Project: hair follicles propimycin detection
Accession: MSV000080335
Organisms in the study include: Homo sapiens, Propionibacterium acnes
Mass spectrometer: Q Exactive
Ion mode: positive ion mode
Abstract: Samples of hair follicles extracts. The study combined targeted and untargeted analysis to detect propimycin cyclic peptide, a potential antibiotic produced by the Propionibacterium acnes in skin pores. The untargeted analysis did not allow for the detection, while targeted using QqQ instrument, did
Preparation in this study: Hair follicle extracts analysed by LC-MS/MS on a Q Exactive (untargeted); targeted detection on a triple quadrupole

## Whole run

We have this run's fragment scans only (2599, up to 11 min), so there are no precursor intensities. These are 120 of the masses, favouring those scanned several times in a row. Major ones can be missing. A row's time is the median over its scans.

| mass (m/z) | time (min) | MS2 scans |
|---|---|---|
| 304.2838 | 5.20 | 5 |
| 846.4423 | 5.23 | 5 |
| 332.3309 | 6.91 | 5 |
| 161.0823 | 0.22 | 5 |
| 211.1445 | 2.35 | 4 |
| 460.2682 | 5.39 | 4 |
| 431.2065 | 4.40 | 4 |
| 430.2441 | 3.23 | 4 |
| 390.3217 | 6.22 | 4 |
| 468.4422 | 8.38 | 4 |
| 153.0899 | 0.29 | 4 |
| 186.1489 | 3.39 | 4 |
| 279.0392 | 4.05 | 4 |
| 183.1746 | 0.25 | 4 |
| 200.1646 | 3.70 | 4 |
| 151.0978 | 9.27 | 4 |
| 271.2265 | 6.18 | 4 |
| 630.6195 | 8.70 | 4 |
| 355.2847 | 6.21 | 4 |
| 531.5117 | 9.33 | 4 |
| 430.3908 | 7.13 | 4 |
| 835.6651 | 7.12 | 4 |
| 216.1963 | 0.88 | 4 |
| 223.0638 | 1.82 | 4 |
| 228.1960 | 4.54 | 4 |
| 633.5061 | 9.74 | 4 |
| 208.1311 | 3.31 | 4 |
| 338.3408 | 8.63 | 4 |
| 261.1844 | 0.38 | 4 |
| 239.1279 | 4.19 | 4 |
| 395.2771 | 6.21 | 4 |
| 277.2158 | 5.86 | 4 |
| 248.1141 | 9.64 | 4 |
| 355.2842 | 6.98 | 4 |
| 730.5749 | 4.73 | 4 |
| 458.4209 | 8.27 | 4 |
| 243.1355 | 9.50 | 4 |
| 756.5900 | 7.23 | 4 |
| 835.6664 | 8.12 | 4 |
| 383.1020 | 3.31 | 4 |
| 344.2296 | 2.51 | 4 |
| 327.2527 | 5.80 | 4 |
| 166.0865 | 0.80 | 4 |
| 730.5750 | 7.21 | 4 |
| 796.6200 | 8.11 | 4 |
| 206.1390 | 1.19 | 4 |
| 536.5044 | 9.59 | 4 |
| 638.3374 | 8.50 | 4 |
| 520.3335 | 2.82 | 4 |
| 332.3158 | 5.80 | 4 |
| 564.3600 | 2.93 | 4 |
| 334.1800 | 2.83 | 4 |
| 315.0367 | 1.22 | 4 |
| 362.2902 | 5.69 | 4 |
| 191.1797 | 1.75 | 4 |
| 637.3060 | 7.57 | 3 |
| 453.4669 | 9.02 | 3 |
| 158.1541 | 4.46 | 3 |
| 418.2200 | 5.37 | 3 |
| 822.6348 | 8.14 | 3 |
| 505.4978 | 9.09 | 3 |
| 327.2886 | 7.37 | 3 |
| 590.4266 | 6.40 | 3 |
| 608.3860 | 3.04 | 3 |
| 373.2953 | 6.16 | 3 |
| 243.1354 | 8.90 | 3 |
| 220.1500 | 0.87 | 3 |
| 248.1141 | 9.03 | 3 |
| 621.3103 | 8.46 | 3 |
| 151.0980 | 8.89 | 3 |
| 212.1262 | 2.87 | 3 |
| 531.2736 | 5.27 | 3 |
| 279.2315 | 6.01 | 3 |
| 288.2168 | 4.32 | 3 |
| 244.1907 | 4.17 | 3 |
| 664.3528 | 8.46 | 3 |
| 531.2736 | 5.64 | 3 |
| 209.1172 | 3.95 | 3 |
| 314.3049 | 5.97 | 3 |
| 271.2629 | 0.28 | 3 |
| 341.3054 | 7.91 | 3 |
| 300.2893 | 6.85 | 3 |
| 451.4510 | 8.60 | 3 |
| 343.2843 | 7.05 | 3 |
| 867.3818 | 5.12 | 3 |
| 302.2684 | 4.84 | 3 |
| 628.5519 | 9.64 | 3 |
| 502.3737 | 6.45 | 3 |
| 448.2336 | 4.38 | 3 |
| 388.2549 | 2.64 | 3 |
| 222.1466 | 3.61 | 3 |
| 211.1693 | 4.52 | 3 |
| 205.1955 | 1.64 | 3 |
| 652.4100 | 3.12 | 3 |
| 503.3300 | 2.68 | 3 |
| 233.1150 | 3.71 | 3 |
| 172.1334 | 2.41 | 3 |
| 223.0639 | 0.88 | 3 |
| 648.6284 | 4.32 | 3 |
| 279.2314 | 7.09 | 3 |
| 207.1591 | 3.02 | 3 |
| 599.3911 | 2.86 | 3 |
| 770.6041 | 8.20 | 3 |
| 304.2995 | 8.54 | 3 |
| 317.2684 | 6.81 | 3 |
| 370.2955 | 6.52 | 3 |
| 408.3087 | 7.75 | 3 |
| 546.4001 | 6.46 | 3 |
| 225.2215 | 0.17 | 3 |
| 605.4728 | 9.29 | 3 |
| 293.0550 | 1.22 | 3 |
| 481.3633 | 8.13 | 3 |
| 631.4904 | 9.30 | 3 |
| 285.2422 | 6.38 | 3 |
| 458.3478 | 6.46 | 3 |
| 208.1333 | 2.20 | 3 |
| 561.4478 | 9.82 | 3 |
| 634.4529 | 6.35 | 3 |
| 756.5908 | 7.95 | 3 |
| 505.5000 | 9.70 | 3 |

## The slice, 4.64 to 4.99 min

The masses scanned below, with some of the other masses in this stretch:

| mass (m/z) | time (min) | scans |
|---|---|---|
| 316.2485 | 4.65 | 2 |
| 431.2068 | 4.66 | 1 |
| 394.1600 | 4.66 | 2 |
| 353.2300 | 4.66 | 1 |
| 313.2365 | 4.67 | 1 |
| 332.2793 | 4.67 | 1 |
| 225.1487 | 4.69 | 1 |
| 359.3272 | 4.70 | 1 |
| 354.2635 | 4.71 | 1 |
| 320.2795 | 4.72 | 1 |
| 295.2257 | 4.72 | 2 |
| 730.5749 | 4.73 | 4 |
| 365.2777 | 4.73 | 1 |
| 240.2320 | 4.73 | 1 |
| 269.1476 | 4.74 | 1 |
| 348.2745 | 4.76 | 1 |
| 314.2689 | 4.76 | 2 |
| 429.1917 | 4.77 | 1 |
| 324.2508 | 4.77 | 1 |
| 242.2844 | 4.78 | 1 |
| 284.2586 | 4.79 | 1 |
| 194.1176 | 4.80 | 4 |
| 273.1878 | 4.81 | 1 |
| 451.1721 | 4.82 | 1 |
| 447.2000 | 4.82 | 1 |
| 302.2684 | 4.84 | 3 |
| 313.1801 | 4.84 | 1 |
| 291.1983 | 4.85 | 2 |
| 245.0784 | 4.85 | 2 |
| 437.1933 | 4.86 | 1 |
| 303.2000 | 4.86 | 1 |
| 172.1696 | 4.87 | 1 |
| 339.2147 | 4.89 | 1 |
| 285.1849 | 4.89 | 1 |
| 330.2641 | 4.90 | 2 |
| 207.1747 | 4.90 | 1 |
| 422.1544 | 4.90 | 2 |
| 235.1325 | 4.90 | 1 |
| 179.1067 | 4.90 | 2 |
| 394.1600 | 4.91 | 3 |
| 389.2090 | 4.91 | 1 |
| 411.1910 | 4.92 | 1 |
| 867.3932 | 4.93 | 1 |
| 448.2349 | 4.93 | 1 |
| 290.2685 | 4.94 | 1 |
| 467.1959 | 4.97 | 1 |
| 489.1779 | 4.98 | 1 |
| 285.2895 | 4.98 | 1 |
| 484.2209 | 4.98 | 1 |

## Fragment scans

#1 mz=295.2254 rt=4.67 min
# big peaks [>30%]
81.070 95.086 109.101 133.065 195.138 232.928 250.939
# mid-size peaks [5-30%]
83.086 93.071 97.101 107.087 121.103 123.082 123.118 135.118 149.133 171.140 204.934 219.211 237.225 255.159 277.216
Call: Tentative composition C18H31O3+.

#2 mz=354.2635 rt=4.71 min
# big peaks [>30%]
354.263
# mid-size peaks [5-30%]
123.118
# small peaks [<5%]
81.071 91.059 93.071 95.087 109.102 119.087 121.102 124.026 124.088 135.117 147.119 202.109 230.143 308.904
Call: Tentative composition C20H36NO4+.

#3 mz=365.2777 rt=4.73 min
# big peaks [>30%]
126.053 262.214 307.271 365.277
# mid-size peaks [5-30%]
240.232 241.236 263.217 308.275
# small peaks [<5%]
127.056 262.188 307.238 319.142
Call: Lauramidopropyl betaine, CCCCCCCCCCCC(=O)NCCC[N+](C)(C)CC(=O)[O-] or a close isomer (C19H38N2O3, [M+Na]+). Class: Carboxylic acids and derivatives.
Assigned peaks: 126.053 = C4H9NNaO2+ | 240.232 = C15H30NO+ | 262.214 = C15H29NNaO+ | 307.271 = C17H36N2NaO+ loss of C2H2O2 | 365.277 = C19H38N2NaO3+ (precursor)

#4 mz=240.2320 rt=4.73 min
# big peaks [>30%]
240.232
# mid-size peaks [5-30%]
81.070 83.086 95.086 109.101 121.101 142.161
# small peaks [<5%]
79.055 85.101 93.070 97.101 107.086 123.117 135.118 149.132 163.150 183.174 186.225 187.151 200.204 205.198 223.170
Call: Tentative composition C15H30NO+.
Assigned peaks: 79.055 = C6H7+ | 81.070 = C6H9+ | 83.086 = C6H11+ | 85.101 = C6H13+ | 93.070 = C7H9+ | 95.086 = C7H11+ | 97.101 = C7H13+ | 107.086 = C8H11+ | 109.101 = C8H13+ | 183.174 = C12H23O+ loss of C3H7N | 240.232 = C15H30NO+ (precursor)

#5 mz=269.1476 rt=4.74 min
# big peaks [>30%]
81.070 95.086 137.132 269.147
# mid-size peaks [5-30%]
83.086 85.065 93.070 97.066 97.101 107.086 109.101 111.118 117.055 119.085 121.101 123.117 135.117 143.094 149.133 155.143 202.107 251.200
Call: Fragments with one fitting formula: 119.085 C9H11+, 117.055 C5H9O3+, 111.118 C8H15+, 109.101 C8H13+, 97.101 C7H13+, 97.066 C6H9O+, 95.086 C7H11+, 83.086 C6H11+, 81.070 C6H9+.

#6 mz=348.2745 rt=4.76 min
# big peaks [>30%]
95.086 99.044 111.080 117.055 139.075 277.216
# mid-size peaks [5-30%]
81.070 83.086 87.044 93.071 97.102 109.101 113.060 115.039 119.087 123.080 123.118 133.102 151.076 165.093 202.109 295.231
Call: C18H38NO5+; most likely C18H34O5 as [M+NH4]+. No structure assigned.
Assigned peaks: 81.070 = C6H9+ | 83.086 = C6H11+ | 87.044 = C4H7O2+ | 93.071 = C7H9+ | 95.086 = C7H11+ | 97.102 = C7H13+ | 99.044 = C5H7O2+ | 109.101 = C8H13+ | 111.080 = C7H11O+ | 113.060 = C6H9O2+ | 115.039 = C5H7O3+ | 117.055 = C5H9O3+ | 123.080 = C8H11O+ | 133.102 = C10H13+ | 139.075 = C8H11O2+ | 151.076 = C9H11O2+ | 277.216 = C18H29O2+

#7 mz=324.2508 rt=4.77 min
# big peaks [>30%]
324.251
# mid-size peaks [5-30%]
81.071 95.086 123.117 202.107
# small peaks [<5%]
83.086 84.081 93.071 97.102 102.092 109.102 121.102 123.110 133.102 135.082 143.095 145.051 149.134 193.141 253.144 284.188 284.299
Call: Composition C17H35NNaO3+; not identified further. This ion alone may not settle the call.

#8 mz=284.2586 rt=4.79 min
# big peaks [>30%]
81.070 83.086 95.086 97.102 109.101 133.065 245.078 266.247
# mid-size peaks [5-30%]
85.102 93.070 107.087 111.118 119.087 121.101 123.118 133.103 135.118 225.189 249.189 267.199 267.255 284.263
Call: Composition C17H34NO2+; not identified further.
Assigned peaks: 81.070 = C6H9+ | 83.086 = C6H11+ | 85.102 = C6H13+ | 93.070 = C7H9+ | 95.086 = C7H11+ | 97.102 = C7H13+ | 109.101 = C8H13+ | 266.247 = C17H32NO+ loss of H2O

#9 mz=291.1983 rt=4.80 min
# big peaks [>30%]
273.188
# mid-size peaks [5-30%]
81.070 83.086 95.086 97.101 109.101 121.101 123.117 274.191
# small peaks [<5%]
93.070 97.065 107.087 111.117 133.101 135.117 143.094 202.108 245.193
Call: Precursor loses H2O to 273.188. Ranked ion formulas (unconfirmed): C15H31O3S+ 0.62. The first would be C15H30O3S as [M+H]+. Assuming C15H31O3S+: peaks explained: 273.188 C15H29O2S+, 245.193 C14H29OS+, 133.101 C10H13+, 111.117 C8H15+, 109.101 C8H13+, 97.101 C7H13+, 95.086 C7H11+, 83.086 C6H11+, 81.070 C6H9+.

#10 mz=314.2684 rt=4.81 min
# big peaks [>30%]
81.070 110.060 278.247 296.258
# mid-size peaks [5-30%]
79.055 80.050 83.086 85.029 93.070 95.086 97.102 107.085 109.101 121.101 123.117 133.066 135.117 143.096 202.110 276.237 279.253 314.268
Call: Composition C18H36NO3+; not identified further.
Assigned peaks: 79.055 = C6H7+ | 80.050 = C5H6N+ | 81.070 = C6H9+ | 83.086 = C6H11+ | 85.029 = C4H5O2+ | 93.070 = C7H9+ | 95.086 = C7H11+ | 97.102 = C7H13+ | 107.085 = C8H11+ | 109.101 = C8H13+ | 110.060 = C6H8NO+ | 278.247 = C18H32NO+ loss of 2 H2O | 296.258 = C18H34NO2+ loss of H2O | 314.268 = C18H36NO3+ (precursor)

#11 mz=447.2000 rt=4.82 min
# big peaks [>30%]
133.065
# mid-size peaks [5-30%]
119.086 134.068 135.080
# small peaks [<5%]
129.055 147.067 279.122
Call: C24H31O8+; most likely C24H30O8 as [M+H]+. No structure assigned. Class: Benzene and substituted derivatives.
Assigned peaks: 119.086 = C9H11+ | 133.065 = C9H9O+ | 135.080 = C9H11O+ | 279.122 = C15H19O5+

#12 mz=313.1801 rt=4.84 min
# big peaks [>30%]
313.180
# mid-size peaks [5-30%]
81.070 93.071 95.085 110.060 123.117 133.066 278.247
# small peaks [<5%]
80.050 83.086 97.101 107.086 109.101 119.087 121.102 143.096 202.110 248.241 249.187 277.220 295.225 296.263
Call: Tentative composition C20H25O3+. A better scan would help confirm this.

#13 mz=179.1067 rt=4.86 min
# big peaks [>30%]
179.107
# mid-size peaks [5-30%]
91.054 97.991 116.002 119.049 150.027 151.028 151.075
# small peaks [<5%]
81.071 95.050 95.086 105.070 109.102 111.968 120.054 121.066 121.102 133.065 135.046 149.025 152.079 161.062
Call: C11H15O2+; most likely C11H14O2 as [M+H]+. No structure assigned.
Assigned peaks: 81.071 = C6H9+ loss of C5H6O2 | 91.054 = C7H7+ loss of C4H8O2 | 95.050 = C6H7O+ loss of C5H8O | 95.086 = C7H11+ loss of C4H4O2 | 105.070 = C8H9+ loss of C3H6O2 | 119.049 = C8H7O+ loss of C3H8O | 133.065 = C9H9O+ loss of C2H6O | 151.075 = C9H11O2+ loss of C2H4 | 179.107 = C11H15O2+ (precursor)

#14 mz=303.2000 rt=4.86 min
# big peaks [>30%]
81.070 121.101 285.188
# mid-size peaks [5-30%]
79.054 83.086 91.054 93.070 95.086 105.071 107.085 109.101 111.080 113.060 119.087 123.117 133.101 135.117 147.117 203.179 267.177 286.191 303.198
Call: Tentative composition C16H31O3S+.
Assigned peaks: 79.054 = C6H7+ | 81.070 = C6H9+ | 83.086 = C6H11+ | 91.054 = C7H7+ | 93.070 = C7H9+ | 95.086 = C7H11+ | 105.071 = C8H9+ | 107.085 = C8H11+ | 109.101 = C8H13+ | 111.080 = C7H11O+ | 113.060 = C6H9O2+ | 133.101 = C10H13+ | 147.117 = C11H15+ | 203.179 = C15H23+ | 267.177 = C16H27OS+ loss of 2 H2O | 285.188 = C16H29O2S+ loss of H2O | 303.198 = C16H31O3S+ (precursor)

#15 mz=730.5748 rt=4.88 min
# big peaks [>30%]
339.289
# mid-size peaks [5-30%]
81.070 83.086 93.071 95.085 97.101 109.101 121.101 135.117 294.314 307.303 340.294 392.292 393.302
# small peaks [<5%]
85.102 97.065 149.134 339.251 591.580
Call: Composition C41H81NO7P+; not identified further. Class: Glycerophospholipids.
Assigned peaks: 81.070 = C6H9+ | 83.086 = C6H11+ | 93.071 = C7H9+ | 95.085 = C7H11+ | 97.065 = C6H9O+ | 97.101 = C7H13+ | 109.101 = C8H13+ | 294.314 = C20H40N+ | 339.289 = C21H39O3+ | 392.292 = C20H43NO4P+

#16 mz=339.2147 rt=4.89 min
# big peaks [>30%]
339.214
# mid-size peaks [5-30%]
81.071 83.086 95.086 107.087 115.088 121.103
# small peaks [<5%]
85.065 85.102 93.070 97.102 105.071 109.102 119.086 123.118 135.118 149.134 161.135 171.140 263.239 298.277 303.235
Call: Tentative composition C17H32NaO5+. This ion alone may not settle the call.
Assigned peaks: 81.071 = C6H9+ | 83.086 = C6H11+ | 85.065 = C5H9O+ | 85.102 = C6H13+ | 93.070 = C7H9+ | 95.086 = C7H11+ | 97.102 = C7H13+ | 105.071 = C8H9+ | 109.102 = C8H13+ | 119.086 = C9H11+ | 339.214 = C17H32NaO5+ (precursor)

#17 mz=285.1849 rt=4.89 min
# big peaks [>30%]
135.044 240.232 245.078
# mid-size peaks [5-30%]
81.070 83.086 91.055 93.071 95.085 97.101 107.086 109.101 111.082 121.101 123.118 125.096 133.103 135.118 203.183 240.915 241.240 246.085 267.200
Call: Fragments with one fitting formula: 109.101 C8H13+, 107.086 C8H11+, 97.101 C7H13+, 95.085 C7H11+, 93.071 C7H9+, 83.086 C6H11+, 81.070 C6H9+.

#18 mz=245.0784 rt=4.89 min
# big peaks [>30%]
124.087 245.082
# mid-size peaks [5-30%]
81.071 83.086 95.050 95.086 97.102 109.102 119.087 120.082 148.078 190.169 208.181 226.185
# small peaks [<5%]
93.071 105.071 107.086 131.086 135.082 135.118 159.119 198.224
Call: Fragments with one fitting formula: 131.086 C10H11+, 109.102 C8H13+, 107.086 C8H11+, 95.086 C7H11+, 95.050 C6H7O+, 93.071 C7H9+, 83.086 C6H11+, 81.071 C6H9+.

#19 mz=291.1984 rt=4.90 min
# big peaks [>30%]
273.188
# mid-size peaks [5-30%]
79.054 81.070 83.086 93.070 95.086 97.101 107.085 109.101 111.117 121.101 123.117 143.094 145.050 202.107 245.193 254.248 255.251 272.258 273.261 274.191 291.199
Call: C15H31O3S+; most likely C15H30O3S as [M+H]+. No structure assigned. A better scan would help confirm this.
Assigned peaks: 79.054 = C6H7+ | 81.070 = C6H9+ | 83.086 = C6H11+ | 93.070 = C7H9+ | 95.086 = C7H11+ | 97.101 = C7H13+ | 107.085 = C8H11+ | 109.101 = C8H13+ | 111.117 = C8H15+ | 245.193 = C14H29OS+ loss of CH2O2 | 273.188 = C15H29O2S+ loss of H2O | 291.199 = C15H31O3S+ (precursor)

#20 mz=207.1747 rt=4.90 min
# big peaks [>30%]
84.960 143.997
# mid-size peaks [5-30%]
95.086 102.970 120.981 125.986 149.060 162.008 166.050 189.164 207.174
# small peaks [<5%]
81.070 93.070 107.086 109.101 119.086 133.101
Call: Composition C14H23O+; not identified further. Much of the strong signal is not assigned to this ion.

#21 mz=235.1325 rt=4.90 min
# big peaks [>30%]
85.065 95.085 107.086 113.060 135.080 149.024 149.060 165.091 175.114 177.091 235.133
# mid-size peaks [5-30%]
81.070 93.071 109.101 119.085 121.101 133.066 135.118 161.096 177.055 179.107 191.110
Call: C14H19O3+; most likely C14H18O3 as [M+H]+. No structure assigned.
Assigned peaks: 81.070 = C6H9+ | 85.065 = C5H9O+ | 93.071 = C7H9+ | 95.085 = C7H11+ | 107.086 = C8H11+ | 109.101 = C8H13+ | 113.060 = C6H9O2+ | 119.085 = C9H11+ | 135.080 = C9H11O+ | 149.024 = C8H5O3+ loss of C6H14 | 149.060 = C9H9O2+ loss of C5H10O | 161.096 = C11H13O+ loss of C3H6O2 | 165.091 = C10H13O2+ loss of C4H6O | 177.055 = C10H9O3+ loss of C4H10 | 177.091 = C11H13O2+ loss of C3H6O | 179.107 = C11H15O2+ loss of C3H4O | 235.133 = C14H19O3+ (precursor)
Possible structures for C14H18O3 [M+H]+ (probability): 1-(4-ethoxyphenyl)hexane-1,5-dione, CCOc1ccc(C(=O)CCCC(C)=O)cc1 (0.10) | something else (0.90)

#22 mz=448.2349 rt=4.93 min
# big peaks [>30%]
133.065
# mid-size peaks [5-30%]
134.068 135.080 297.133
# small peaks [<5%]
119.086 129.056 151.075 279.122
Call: C24H34NO7+; most likely C24H30O7 as [M+NH4]+. No structure assigned. Class: Benzene and substituted derivatives.
Assigned peaks: 133.065 = C9H9O+ | 135.080 = C9H11O+ | 279.122 = C15H19O5+ | 297.133 = C15H21O6+

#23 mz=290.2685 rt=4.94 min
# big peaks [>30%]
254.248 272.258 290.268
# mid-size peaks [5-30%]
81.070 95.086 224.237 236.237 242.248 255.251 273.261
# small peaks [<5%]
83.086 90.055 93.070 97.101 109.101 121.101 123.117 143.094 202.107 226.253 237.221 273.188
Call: C16H36NO3+; most likely C16H35NO3 as [M+H]+. No structure assigned.
Assigned peaks: 81.070 = C6H9+ | 83.086 = C6H11+ | 90.055 = C3H8NO2+ | 93.070 = C7H9+ | 95.086 = C7H11+ | 97.101 = C7H13+ | 109.101 = C8H13+ | 224.237 = C15H30N+ | 226.253 = C15H32N+ loss of CH2O2 + H2O | 236.237 = C16H30N+ loss of 3 H2O | 237.221 = C16H29O+ loss of 2 H2O + NH3 | 242.248 = C15H32NO+ loss of CH4O2 | 254.248 = C16H32NO+ loss of 2 H2O | 272.258 = C16H34NO2+ loss of H2O | 290.268 = C16H36NO3+ (precursor)

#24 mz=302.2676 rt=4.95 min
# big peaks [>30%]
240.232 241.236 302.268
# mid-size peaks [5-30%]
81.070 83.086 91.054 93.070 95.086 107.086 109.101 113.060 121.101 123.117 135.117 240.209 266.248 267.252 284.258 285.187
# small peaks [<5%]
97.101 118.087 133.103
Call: Tentative composition C17H36NO3+. A better scan would help confirm this.
Assigned peaks: 81.070 = C6H9+ | 83.086 = C6H11+ | 91.054 = C7H7+ | 93.070 = C7H9+ | 95.086 = C7H11+ | 97.101 = C7H13+ | 107.086 = C8H11+ | 109.101 = C8H13+ | 113.060 = C6H9O2+ | 240.232 = C15H30NO+ loss of C2H6O2 | 266.248 = C17H32NO+ loss of 2 H2O | 284.258 = C17H34NO2+ loss of H2O | 302.268 = C17H36NO3+ (precursor)

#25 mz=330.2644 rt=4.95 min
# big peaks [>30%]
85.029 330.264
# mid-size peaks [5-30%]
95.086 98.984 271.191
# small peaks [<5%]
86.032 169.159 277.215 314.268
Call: Lipid: CAR 11:0 (C18H35NO4, [M+H]+).
Assigned peaks: 85.029 = C4H5O2+ | 95.086 = C7H11+ | 271.191 = C15H27O4+ loss of C3H9N | 330.264 = C18H36NO4+ (precursor)

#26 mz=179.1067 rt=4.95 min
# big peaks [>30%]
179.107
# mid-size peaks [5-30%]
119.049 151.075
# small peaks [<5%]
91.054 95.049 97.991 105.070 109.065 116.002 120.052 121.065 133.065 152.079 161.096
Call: C11H15O2+; most likely C11H14O2 as [M+H]+. No structure assigned.
Assigned peaks: 91.054 = C7H7+ loss of C4H8O2 | 95.049 = C6H7O+ loss of C5H8O | 105.070 = C8H9+ loss of C3H6O2 | 119.049 = C8H7O+ loss of C3H8O | 133.065 = C9H9O+ loss of C2H6O | 151.075 = C9H11O2+ loss of C2H4 | 179.107 = C11H15O2+ (precursor)

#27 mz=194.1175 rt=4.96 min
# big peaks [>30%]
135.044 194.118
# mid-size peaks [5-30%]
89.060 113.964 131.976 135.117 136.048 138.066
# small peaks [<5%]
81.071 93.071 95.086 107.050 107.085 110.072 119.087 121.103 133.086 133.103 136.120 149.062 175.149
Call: Composition C11H16NO2+; not identified further.
Assigned peaks: 81.071 = C6H9+ | 93.071 = C7H9+ | 107.085 = C8H11+ loss of C3H5NO2 | 135.044 = C8H7O2+ loss of C3H9N | 194.118 = C11H16NO2+ (precursor)

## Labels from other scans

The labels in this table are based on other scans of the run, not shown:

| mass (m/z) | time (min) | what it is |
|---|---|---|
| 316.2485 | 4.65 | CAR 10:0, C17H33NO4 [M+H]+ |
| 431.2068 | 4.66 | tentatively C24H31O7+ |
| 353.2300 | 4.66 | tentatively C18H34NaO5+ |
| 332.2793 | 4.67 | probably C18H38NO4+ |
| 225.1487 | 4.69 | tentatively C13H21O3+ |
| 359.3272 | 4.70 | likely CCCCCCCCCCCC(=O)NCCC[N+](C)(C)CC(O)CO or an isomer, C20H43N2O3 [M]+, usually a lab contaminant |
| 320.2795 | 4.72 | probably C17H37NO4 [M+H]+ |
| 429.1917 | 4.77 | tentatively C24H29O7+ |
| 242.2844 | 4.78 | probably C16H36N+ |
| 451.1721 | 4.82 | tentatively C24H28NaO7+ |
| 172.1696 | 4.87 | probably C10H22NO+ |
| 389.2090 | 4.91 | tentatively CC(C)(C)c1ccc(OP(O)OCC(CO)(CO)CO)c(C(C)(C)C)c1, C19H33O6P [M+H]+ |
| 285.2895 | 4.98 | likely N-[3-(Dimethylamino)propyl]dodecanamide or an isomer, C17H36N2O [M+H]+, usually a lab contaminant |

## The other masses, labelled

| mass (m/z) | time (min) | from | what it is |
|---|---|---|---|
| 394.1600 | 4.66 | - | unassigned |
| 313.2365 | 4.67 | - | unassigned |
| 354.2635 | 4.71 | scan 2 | tentatively C20H36NO4+ |
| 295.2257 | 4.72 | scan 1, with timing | probably [M+H-2H2O]+ of the molecule that gives 348.2745 (C18H34O5) |
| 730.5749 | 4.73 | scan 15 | C41H81NO7P+ |
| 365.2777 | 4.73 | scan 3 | Lauramidopropyl betaine or an isomer, C19H38N2O3 [M+Na]+, usually a lab contaminant |
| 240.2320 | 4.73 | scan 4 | tentatively C15H30NO+ |
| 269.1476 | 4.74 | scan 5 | unassigned |
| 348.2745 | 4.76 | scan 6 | probably C18H34O5 [M+NH4]+ |
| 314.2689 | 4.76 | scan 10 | C18H36NO3+ |
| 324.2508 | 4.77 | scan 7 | probably C17H35NNaO3+ |
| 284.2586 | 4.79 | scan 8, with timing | probably [M+H-2H2O]+ of the molecule that gives 320.2795 (C17H37NO4) |
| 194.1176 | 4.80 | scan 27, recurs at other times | C11H16NO2+ (perhaps background, or a peak's tail) |
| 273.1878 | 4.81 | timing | probably [M+H-H2O]+ of the molecule that gives 291.1983 (C15H30O3S) |
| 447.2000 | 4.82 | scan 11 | probably C24H30O8 [M+H]+ |
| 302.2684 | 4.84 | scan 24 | tentatively C17H36NO3+ |
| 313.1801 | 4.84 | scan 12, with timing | tentatively C20H25O3+, though it may just be [M+Na]+ of the molecule that gives 291.1983 (C15H30O3S) |
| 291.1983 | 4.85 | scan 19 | probably C15H30O3S [M+H]+ |
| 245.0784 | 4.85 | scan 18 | unassigned |
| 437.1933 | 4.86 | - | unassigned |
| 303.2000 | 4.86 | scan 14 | tentatively C16H31O3S+ |
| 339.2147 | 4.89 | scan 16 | tentatively C17H32NaO5+ |
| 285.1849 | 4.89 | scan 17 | unassigned |
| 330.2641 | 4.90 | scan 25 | CAR 11:0, C18H35NO4 [M+H]+ |
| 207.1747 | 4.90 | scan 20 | probably C14H23O+ (the spectrum may be mixed) |
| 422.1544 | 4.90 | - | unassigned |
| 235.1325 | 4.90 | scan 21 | probably C14H18O3 [M+H]+ |
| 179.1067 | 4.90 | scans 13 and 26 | probably C11H14O2 [M+H]+ |
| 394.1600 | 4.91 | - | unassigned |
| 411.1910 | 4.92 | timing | probably [M+Na]+ of the molecule that gives 389.2090 (C19H33O6P) |
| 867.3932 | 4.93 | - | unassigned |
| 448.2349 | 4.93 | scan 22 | probably C24H30O7 [M+NH4]+ |
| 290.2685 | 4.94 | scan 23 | probably C16H35NO3 [M+H]+ |
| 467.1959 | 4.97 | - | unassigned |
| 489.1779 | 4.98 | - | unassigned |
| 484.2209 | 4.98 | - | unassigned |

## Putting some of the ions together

- At 4.72 min, 2 masses probably come from one molecule, C17H37NO4: 320.2795 [M+H]+ and 284.2586 [M+H-2H2O]+.
- At 4.76 min, 2 masses probably come from one molecule, C18H34O5: 348.2745 [M+NH4]+ and 295.2257 [M+H-2H2O]+.
- At 4.85 min, 2 masses probably come from one molecule, C15H30O3S: 291.1983 [M+H]+ and 273.1878 [M+H-H2O]+.
- At 4.91 min, 2 masses probably come from one molecule, tentatively CC(C)(C)c1ccc(OP(O)OCC(CO)(CO)CO)c(C(C)(C)C)c1 (C19H33O6P): 389.2090 [M+H]+ and 411.1910 [M+Na]+.